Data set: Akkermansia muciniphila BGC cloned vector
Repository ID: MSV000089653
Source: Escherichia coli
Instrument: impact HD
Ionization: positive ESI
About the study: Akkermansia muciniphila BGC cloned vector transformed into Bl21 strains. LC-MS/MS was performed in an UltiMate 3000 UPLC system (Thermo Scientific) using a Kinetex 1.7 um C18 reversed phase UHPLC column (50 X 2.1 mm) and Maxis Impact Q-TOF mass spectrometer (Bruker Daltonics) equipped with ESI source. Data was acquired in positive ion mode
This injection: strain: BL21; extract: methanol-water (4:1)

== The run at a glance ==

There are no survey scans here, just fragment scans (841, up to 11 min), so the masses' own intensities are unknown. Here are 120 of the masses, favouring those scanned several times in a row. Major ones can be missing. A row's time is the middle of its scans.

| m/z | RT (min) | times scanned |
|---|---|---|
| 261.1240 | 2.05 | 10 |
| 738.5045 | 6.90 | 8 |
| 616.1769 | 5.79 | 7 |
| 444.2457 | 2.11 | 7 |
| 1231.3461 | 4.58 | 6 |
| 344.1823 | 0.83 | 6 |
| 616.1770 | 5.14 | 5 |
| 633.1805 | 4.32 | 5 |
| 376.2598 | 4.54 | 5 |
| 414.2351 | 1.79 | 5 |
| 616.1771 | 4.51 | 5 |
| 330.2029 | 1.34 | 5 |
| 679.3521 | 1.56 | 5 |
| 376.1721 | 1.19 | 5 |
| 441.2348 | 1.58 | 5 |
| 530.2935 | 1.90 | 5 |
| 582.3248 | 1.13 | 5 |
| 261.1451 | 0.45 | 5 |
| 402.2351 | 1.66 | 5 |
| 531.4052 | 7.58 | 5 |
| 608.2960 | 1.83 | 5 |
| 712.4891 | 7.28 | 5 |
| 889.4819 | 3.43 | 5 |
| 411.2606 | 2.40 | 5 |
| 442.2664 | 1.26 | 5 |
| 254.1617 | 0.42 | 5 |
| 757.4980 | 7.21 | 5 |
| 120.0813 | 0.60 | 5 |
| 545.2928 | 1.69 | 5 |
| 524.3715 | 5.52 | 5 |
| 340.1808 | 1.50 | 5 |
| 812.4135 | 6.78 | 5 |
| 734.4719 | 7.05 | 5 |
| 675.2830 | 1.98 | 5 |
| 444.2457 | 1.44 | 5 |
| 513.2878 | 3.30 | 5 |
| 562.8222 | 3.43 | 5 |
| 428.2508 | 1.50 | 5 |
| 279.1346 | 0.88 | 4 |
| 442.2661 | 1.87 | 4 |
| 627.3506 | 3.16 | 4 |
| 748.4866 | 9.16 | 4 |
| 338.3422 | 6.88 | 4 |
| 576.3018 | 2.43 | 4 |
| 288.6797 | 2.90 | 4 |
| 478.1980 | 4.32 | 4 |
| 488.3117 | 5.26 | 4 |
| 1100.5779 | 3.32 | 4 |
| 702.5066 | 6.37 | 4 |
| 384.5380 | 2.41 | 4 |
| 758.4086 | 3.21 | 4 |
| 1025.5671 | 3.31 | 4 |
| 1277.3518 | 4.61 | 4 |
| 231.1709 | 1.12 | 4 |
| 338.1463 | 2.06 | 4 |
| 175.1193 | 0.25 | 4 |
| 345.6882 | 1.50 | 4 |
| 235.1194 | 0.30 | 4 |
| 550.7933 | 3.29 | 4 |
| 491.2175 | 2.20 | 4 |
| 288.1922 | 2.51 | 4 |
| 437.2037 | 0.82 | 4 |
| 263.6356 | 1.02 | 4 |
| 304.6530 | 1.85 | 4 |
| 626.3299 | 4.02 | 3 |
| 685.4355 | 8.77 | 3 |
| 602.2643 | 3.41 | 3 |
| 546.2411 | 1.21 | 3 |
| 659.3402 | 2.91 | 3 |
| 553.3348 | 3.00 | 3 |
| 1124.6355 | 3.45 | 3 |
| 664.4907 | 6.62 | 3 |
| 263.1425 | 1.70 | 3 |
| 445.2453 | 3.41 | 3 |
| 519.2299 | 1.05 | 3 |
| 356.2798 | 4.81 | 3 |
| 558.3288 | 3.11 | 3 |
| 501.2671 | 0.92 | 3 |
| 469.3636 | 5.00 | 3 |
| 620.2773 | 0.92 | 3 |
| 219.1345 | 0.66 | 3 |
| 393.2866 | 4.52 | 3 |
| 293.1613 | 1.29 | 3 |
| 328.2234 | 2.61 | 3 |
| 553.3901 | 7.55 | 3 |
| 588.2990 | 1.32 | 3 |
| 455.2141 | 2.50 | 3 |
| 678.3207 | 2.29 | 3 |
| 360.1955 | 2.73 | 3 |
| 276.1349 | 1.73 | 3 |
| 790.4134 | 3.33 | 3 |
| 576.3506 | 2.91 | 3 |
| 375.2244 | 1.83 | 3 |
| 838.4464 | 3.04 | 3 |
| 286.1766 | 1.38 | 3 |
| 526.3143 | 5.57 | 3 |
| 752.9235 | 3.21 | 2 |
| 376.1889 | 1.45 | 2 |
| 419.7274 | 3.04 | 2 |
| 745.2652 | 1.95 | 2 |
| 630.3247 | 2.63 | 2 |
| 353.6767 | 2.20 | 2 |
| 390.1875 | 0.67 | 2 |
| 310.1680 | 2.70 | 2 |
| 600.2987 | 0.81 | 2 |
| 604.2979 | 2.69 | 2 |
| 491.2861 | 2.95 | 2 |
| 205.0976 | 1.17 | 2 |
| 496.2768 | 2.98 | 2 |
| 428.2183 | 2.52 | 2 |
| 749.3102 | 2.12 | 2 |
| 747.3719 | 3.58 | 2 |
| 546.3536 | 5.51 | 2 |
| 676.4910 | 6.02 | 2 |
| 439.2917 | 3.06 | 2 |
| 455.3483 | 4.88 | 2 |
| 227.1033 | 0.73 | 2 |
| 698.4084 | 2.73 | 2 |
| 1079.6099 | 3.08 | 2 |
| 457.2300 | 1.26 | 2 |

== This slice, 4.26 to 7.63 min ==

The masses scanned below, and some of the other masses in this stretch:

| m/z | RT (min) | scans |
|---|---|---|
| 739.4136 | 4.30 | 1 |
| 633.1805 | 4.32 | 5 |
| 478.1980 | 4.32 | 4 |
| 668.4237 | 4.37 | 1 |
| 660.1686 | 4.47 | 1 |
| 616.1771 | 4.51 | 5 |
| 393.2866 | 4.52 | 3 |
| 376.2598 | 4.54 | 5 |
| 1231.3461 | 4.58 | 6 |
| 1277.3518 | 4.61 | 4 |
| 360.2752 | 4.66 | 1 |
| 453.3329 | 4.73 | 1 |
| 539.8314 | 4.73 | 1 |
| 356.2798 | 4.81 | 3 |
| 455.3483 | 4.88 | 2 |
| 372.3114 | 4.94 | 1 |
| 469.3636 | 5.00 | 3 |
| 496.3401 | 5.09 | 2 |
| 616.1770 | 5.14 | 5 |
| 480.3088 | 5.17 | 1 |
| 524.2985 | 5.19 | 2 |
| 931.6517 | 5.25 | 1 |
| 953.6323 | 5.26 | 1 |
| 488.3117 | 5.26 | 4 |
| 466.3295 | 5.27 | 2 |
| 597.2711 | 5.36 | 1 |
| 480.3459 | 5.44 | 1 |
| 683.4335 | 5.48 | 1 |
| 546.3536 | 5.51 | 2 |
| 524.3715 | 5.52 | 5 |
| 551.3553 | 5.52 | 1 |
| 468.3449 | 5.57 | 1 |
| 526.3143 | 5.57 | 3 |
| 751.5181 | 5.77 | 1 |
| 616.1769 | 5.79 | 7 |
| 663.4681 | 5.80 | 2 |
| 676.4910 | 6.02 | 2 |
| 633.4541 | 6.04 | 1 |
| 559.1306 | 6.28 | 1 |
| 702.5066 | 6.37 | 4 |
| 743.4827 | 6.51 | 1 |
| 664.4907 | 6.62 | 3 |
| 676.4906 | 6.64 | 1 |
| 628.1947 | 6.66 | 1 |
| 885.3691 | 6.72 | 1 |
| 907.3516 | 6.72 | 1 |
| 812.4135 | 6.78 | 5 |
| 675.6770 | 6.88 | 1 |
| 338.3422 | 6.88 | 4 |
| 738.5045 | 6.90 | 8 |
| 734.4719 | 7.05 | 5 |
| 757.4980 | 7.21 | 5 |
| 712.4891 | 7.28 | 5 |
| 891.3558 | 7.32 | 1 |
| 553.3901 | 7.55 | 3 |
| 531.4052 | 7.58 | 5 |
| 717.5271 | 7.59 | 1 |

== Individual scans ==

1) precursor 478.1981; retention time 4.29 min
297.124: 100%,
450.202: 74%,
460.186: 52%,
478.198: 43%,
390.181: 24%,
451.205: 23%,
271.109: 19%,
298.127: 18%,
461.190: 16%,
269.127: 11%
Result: Ion formula C26H28N3O6+; adduct and structure open.

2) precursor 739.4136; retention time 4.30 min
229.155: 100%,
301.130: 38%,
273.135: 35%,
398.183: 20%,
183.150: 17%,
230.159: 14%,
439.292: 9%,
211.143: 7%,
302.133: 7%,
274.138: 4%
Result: C37H55N8O8+; most likely C37H54N8O8 as [M+H]+. No structure assigned. Confidence 0.83. Class: Carboxylic acids and derivatives.
Peaks:
  183.150 = C10H19N2O+
  229.155 = C11H21N2O3+
  439.292 = C22H39N4O5+

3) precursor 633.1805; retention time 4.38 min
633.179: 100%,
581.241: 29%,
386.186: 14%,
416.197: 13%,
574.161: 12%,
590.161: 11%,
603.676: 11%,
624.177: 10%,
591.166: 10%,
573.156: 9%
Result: Tentative composition C28H34NaO15+.

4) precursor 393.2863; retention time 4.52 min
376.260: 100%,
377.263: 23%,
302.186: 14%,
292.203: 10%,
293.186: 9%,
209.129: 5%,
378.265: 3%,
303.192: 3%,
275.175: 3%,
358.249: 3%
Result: [M+NH4]+ of C21H33N3O3; best candidate, uncertain: CC(C)(C)C(=O)Nc1cc(NC(=O)C(C)(C)C)cc(NC(=O)C(C)(C)C)c1. Confidence 0.67. Class: Benzene and substituted derivatives.
Possible structures for C21H33N3O3 [M+NH4]+ (probability):
  67% CC(C)(C)C(=O)Nc1cc(NC(=O)C(C)(C)C)cc(NC(=O)C(C)(C)C)c1
  5% N-[3,5-bis(2-methylbutanoylamino)phenyl]-2-methylbutanamide, CCC(C)C(=O)Nc1cc(NC(=O)C(C)CC)cc(NC(=O)C(C)CC)c1
  28% something else
Peaks:
  209.129 = C11H17N2O2+ (loss of C10H20N2O)
  292.203 = C16H26N3O2+ (loss of C5H11NO)
  293.186 = C16H25N2O3+ (loss of C5H12N2)
  376.260 = C21H34N3O3+ (loss of NH3)

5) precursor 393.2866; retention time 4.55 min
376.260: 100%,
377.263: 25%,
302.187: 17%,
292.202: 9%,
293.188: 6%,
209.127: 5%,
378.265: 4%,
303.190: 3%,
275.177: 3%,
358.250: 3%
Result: [M+NH4]+ of C21H33N3O3; best candidate, uncertain: CC(C)(C)C(=O)Nc1cc(NC(=O)C(C)(C)C)cc(NC(=O)C(C)(C)C)c1. Confidence 0.67. Class: Benzene and substituted derivatives.
Possible structures for C21H33N3O3 [M+NH4]+ (probability):
  67% CC(C)(C)C(=O)Nc1cc(NC(=O)C(C)(C)C)cc(NC(=O)C(C)(C)C)c1
  5% N-[3,5-bis(2-methylbutanoylamino)phenyl]-2-methylbutanamide, CCC(C)C(=O)Nc1cc(NC(=O)C(C)CC)cc(NC(=O)C(C)CC)c1
  28% something else
Peaks:
  292.202 = C16H26N3O2+ (loss of C5H11NO)
  293.188 = C16H25N2O3+ (loss of C5H12N2)
  376.260 = C21H34N3O3+ (loss of NH3)

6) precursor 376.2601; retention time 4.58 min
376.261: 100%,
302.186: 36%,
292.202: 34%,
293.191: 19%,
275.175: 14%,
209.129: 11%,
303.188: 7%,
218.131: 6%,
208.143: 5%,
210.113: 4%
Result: Elutes with scan 4, and the two masses fit one molecule, C21H33N3O3, as [M+NH4]+ there and [M+H]+ here. The ion is then C21H34N3O3+.

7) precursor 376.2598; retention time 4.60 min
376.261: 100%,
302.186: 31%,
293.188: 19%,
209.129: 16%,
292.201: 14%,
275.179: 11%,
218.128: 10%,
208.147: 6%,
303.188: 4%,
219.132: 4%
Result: Appears at about the same time as scan 4, and together they fit one molecule, C21H33N3O3, as [M+NH4]+ there and [M+H]+ here. [M+H]+ of C21H33N3O3; best candidate, uncertain: CC(C)(C)C(=O)Nc1cc(NC(=O)C(C)(C)C)cc(NC(=O)C(C)(C)C)c1. Confidence 0.69. Class: Benzene and substituted derivatives.
Possible structures for C21H33N3O3 [M+H]+ (probability):
  69% CC(C)(C)C(=O)Nc1cc(NC(=O)C(C)(C)C)cc(NC(=O)C(C)(C)C)c1
  31% something else
Peaks:
  208.147 = C13H20O2+•
  209.129 = C11H17N2O2+ (loss of C10H17NO)
  293.188 = C16H25N2O3+ (loss of C5H9N)
  302.186 = C17H24N3O2+ (loss of C4H10O)
  376.261 = precursor

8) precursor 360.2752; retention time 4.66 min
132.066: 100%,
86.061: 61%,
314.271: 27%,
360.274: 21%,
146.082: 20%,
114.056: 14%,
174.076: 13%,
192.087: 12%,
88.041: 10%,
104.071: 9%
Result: C19H38NO5+; most likely C19H37NO5 as [M+H]+. No structure assigned. Confidence 0.98. Class: Carboxylic acids and derivatives.
Peaks:
  86.061 = C4H8NO+
  104.071 = C4H10NO2+
  132.066 = C5H10NO3+
  146.082 = C6H12NO3+
  174.076 = C7H12NO4+ (loss of C12H26O)
  192.087 = C7H14NO5+ (loss of C12H24)
  314.271 = C18H36NO3+ (loss of CH2O2)
  360.274 = precursor

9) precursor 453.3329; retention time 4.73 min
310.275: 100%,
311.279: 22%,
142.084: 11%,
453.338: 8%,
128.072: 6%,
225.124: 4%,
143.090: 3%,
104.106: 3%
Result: Tentative formulas, best first: C25H45N2O5+, score 0.14.

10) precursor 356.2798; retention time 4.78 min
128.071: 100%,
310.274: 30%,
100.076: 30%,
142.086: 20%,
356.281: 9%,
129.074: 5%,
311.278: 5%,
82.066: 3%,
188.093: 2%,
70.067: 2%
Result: [M+H]+ of C20H37NO4; probably 1-(3-dodecoxy-3-oxopropyl)pyrrolidine-2-carboxylic acid, CCCCCCCCCCCCOC(=O)CCN1CCCC1C(=O)O or a near isomer. Confidence 0.72. Class: Carboxylic acids and derivatives.
Peaks:
  100.076 = C5H10NO+
  128.071 = C6H10NO2+
  142.086 = C7H12NO2+
  310.274 = C19H36NO2+ (loss of CH2O2)
  356.281 = precursor

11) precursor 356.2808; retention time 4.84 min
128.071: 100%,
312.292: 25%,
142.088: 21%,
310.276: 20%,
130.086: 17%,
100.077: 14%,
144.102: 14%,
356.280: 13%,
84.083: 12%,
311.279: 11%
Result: [M+H]+ of C20H37NO4; a weak lead is 1-(3-dodecoxy-3-oxopropyl)pyrrolidine-2-carboxylic acid, CCCCCCCCCCCCOC(=O)CCN1CCCC1C(=O)O or something close to it. Confidence 0.69. Class: Carboxylic acids and derivatives.
Peaks:
  100.077 = C5H10NO+
  128.071 = C6H10NO2+
  130.086 = C6H12NO2+
  142.088 = C7H12NO2+
  144.102 = C7H14NO2+
  310.276 = C19H36NO2+ (loss of CH2O2)
  312.292 = C19H38NO2+ (loss of CO2)
  356.280 = precursor

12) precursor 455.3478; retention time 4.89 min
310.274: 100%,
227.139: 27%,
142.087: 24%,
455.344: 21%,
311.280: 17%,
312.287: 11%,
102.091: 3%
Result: Tentative formulas, best first: C25H47N2O5+, score 0.43. Small ions: 142.087 C7H12NO2+.

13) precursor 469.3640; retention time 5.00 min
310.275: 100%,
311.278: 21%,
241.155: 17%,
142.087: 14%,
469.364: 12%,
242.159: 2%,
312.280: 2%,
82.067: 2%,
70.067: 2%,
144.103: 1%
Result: Tentative formulas, best first: C26H49N2O5+, score 0.57. If C26H49N2O5+: peaks explained: 310.275 C19H36NO2+, 241.155 C12H21N2O3+, 142.087 C7H12NO2+.

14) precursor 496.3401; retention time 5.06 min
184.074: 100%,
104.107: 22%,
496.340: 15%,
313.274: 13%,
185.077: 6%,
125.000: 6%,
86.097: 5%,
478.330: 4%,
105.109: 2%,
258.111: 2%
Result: LPC 16:0, C24H50NO7P, [M+H]+; lysophosphatidylcholine by its class-specific fragments.
Peaks:
  86.097 = C5H12N+
  104.107 = C5H14NO+
  125.000 = C2H6O4P+
  184.074 = C5H15NO4P+
  313.274 = C19H37O3+ (loss of C5H14NO4P)
  478.330 = C24H49NO6P+ (loss of H2O)
  496.340 = precursor

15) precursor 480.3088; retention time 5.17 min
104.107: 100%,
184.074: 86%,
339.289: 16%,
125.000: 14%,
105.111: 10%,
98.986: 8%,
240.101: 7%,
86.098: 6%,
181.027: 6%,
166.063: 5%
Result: Ion formula C23H47NO7P+; adduct and structure open. Confidence 1.00. Class: Glycerophospholipids.
Peaks:
  98.986 = H4O4P+
  104.107 = C5H14NO+
  125.000 = C2H6O4P+
  166.063 = C5H13NO3P+
  181.027 = C5H10O5P+
  184.074 = C5H15NO4P+
  240.101 = C8H19NO5P+
  339.289 = C21H39O3+ (loss of C2H8NO4P)

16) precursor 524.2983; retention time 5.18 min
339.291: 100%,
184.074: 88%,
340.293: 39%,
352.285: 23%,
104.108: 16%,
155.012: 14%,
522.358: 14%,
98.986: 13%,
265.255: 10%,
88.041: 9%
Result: A weak lead: LPS 18:1, C24H46NO9P, [M+H]+. Confidence 0.64.
Peaks:
  104.108 = C5H14NO+
  155.012 = C3H8O5P+
  184.074 = C5H15NO4P+
  339.291 = C21H39O3+ (loss of C3H8NO6P)
  352.285 = C21H38NO3+ (loss of C3H9O6P)

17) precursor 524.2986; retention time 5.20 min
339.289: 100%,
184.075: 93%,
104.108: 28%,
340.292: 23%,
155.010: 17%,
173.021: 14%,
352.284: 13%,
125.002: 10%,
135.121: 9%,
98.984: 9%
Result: A weak lead: LPS 18:1, C24H46NO9P, [M+H]+. Confidence 0.63.
Peaks:
  98.984 = H4O4P+
  104.108 = C5H14NO+
  155.010 = C3H8O5P+
  173.021 = C3H10O6P+
  184.075 = C5H15NO4P+
  339.289 = C21H39O3+ (loss of C3H8NO6P)

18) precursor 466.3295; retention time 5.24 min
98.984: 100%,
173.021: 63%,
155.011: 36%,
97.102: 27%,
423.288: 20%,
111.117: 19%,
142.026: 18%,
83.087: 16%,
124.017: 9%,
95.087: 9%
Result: Ion formula C23H49NO6P+; adduct and structure open. Confidence 1.00. Class: Glycerophospholipids.
Peaks:
  83.087 = C6H11+
  95.087 = C7H11+
  97.102 = C7H13+
  98.984 = H4O4P+
  111.117 = C8H15+
  124.017 = C2H7NO3P+
  155.011 = C3H8O5P+
  173.021 = C3H10O6P+
  423.288 = C21H44O6P+ (loss of C2H5N)

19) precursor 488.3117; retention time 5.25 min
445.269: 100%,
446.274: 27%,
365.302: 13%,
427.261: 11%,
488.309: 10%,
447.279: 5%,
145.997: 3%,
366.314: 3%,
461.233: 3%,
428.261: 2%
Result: A weak lead: LPE O-18:1, C23H48NO6P, [M+Na]+. A better scan would help confirm this. Confidence 0.63.
Peaks:
  427.261 = C21H41NaO5P+ (loss of C2H7NO)
  445.269 = C21H43NaO6P+ (loss of C2H5N)
  488.309 = precursor

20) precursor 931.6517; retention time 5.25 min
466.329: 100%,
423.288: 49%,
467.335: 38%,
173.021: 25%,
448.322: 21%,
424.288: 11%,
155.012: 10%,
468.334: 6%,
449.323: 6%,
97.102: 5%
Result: Elutes with scan 19, and the two masses fit one molecule, C23H48NO6P, as [M+Na]+ there and [2M+H]+ here. So this ion is probably C46H97N2O12P2+.
Peaks:
  97.102 = C7H13+
  155.012 = C3H8O5P+
  173.021 = C5H5N2O5+
  466.329 = C23H49NO6P+

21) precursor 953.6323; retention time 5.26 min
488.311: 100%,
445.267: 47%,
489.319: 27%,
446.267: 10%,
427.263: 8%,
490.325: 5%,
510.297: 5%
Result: Appears at about the same time as scan 19, and the two masses fit one molecule, C23H48NO6P, as [M+Na]+ there and [2M+Na]+ here. So this ion is probably C46H96N2NaO12P2+.

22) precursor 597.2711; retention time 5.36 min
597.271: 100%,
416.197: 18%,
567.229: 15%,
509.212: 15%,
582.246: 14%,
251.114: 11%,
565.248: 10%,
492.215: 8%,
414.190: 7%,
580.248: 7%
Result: Precursor loses NH3 to 580.248.

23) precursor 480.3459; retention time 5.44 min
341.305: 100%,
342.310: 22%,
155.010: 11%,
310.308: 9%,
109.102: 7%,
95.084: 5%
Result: Ion formula C24H51NO6P+; adduct and structure open. Confidence 1.00. Class: Glycerophospholipids.
Peaks:
  109.102 = C8H13+
  155.010 = C3H8O5P+
  341.305 = C21H41O3+ (loss of C3H10NO3P)

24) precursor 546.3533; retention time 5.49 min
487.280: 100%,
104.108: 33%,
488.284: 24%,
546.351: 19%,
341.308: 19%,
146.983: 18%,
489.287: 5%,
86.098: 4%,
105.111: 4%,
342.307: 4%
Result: Lipid LPC 18:0 (C26H54NO7P, [M+Na]+), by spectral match. (lysophosphatidylcholine).
Peaks:
  86.098 = C5H12N+
  104.108 = C5H14NO+
  146.983 = C2H5NaO4P+
  341.308 = C21H41O3+
  487.280 = C23H45NaO7P+ (loss of C3H9N)
  546.351 = precursor

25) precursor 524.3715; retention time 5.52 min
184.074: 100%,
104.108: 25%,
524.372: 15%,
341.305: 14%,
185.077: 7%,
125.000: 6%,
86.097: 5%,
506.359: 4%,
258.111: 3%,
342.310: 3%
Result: Appears at about the same time as scan 24, and the two masses fit one molecule, C26H54NO7P, as [M+Na]+ there and [M+H]+ here. Level 3: LPC 18:0 | C26H54NO7P | [M+H]+.
Peaks:
  86.097 = C5H12N+
  104.108 = C5H14NO+
  125.000 = C2H6O4P+
  184.074 = C5H15NO4P+
  341.305 = C21H41O3+ (loss of C5H14NO4P)
  524.372 = precursor

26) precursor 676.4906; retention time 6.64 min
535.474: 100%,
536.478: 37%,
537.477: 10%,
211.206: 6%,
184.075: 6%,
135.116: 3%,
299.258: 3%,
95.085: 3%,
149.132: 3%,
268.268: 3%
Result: Ion formula C36H71NO8P+; adduct and structure open. Confidence 1.00. Class: Glycerophospholipids.
Peaks:
  211.206 = C14H27O+
  535.474 = C34H63O4+ (loss of C2H8NO4P)

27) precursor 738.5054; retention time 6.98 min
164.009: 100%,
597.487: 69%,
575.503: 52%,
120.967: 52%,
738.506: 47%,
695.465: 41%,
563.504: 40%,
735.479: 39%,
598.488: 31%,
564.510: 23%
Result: C39H74NNaO8P+; most likely C39H74NO8P as [M+Na]+. No structure assigned. Confidence 0.92. Class: Glycerophospholipids.
Peaks:
  164.009 = C2H8NNaO4P+
  597.487 = C37H66NaO4+ (loss of C2H8NO4P)
  695.465 = C37H69NaO8P+ (loss of C2H5N)
  738.506 = precursor

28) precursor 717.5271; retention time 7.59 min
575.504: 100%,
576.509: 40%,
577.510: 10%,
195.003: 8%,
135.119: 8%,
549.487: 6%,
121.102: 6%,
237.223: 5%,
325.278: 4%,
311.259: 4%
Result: Ion formula C39H75NO8P+; adduct and structure open. Confidence 0.98. Class: Glycerophospholipids. The selected precursor is its M+1 isotope peak.

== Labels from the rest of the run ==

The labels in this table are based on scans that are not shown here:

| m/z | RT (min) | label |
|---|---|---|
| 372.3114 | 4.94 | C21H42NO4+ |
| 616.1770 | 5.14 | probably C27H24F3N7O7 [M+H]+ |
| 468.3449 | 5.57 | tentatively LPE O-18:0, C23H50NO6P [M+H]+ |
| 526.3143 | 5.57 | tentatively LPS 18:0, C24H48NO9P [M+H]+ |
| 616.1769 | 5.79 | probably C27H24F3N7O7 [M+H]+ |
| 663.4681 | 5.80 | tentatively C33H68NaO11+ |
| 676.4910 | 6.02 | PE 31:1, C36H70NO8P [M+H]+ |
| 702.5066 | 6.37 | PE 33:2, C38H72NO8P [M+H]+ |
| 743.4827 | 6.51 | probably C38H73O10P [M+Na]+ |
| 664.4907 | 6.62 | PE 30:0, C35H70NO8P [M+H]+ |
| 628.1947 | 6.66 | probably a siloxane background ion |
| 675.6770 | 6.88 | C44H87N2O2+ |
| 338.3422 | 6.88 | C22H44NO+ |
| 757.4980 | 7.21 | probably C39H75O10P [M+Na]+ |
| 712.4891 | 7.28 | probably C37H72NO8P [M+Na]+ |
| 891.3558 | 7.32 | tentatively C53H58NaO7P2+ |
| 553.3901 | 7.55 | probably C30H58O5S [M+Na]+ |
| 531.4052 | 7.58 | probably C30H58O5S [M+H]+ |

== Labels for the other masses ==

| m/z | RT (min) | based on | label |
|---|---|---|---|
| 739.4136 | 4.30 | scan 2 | probably C37H54N8O8 [M+H]+ |
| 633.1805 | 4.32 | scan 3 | tentatively C28H34NaO15+ |
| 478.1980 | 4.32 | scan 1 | probably C26H28N3O6+ |
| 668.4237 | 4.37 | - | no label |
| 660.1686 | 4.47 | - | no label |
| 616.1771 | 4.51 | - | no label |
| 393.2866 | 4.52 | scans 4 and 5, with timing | probably [M+NH4]+ of the molecule that gives 376.2598 (C21H33N3O3), usually a lab contaminant |
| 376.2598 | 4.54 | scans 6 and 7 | tentatively CC(C)(C)C(=O)Nc1cc(NC(=O)C(C)(C)C)cc(NC(=O)C(C)(C)C)c1, C21H33N3O3 [M+H]+, usually a lab contaminant |
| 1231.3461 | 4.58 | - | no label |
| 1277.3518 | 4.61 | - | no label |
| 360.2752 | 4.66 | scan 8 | probably C19H37NO5 [M+H]+ |
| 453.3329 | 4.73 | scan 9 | no label |
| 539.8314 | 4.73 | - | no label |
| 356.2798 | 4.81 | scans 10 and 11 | likely 1-(3-dodecoxy-3-oxopropyl)pyrrolidine-2-carboxylic acid or an isomer, C20H37NO4 [M+H]+, usually a lab contaminant |
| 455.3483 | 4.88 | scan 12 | no label |
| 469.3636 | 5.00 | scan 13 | no label |
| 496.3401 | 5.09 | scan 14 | LPC 16:0, C24H50NO7P [M+H]+ |
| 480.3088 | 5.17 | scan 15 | C23H47NO7P+ |
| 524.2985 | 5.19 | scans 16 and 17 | tentatively LPS 18:1, C24H46NO9P [M+H]+ |
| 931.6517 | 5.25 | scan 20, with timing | probably [2M+H]+ of the molecule that gives 488.3117 (tentatively LPE O-18:1) |
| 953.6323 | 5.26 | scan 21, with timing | probably [2M+Na]+ of the molecule that gives 488.3117 (tentatively LPE O-18:1) |
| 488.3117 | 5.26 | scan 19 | tentatively LPE O-18:1, C23H48NO6P [M+Na]+ |
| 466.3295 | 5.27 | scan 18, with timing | probably [M+H]+ of the molecule that gives 488.3117 (tentatively LPE O-18:1) |
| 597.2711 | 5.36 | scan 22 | no label |
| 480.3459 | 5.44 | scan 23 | C24H51NO6P+ |
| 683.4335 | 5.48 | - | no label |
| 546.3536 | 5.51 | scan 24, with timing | probably [M+Na]+ of the molecule that gives 524.3715 (LPC 18:0) |
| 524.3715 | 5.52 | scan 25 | LPC 18:0, C26H54NO7P [M+H]+ |
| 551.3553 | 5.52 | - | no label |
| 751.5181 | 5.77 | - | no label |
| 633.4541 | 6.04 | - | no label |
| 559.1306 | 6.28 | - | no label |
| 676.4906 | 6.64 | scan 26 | C36H71NO8P+ |
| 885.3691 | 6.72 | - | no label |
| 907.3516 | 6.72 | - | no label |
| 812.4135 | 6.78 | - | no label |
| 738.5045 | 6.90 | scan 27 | probably C39H74NO8P [M+Na]+ |
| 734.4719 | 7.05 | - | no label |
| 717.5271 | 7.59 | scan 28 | perhaps an isotope peak of C39H75NO8P+ |

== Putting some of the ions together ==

- At 4.54 min, 2 masses probably come from one molecule, tentatively CC(C)(C)C(=O)Nc1cc(NC(=O)C(C)(C)C)cc(NC(=O)C(C)(C)C)c1 (C21H33N3O3), usually a lab contaminant: 376.2598 [M+H]+ and 393.2866 [M+NH4]+.
- At 5.26 min, 4 masses probably come from one molecule, tentatively LPE O-18:1 (C23H48NO6P): 488.3117 [M+Na]+, 466.3295 [M+H]+, 931.6517 [2M+H]+ and 953.6323 [2M+Na]+.
- At 5.52 min, 2 masses probably come from one molecule, LPC 18:0 (C26H54NO7P): 524.3715 [M+H]+ and 546.3536 [M+Na]+.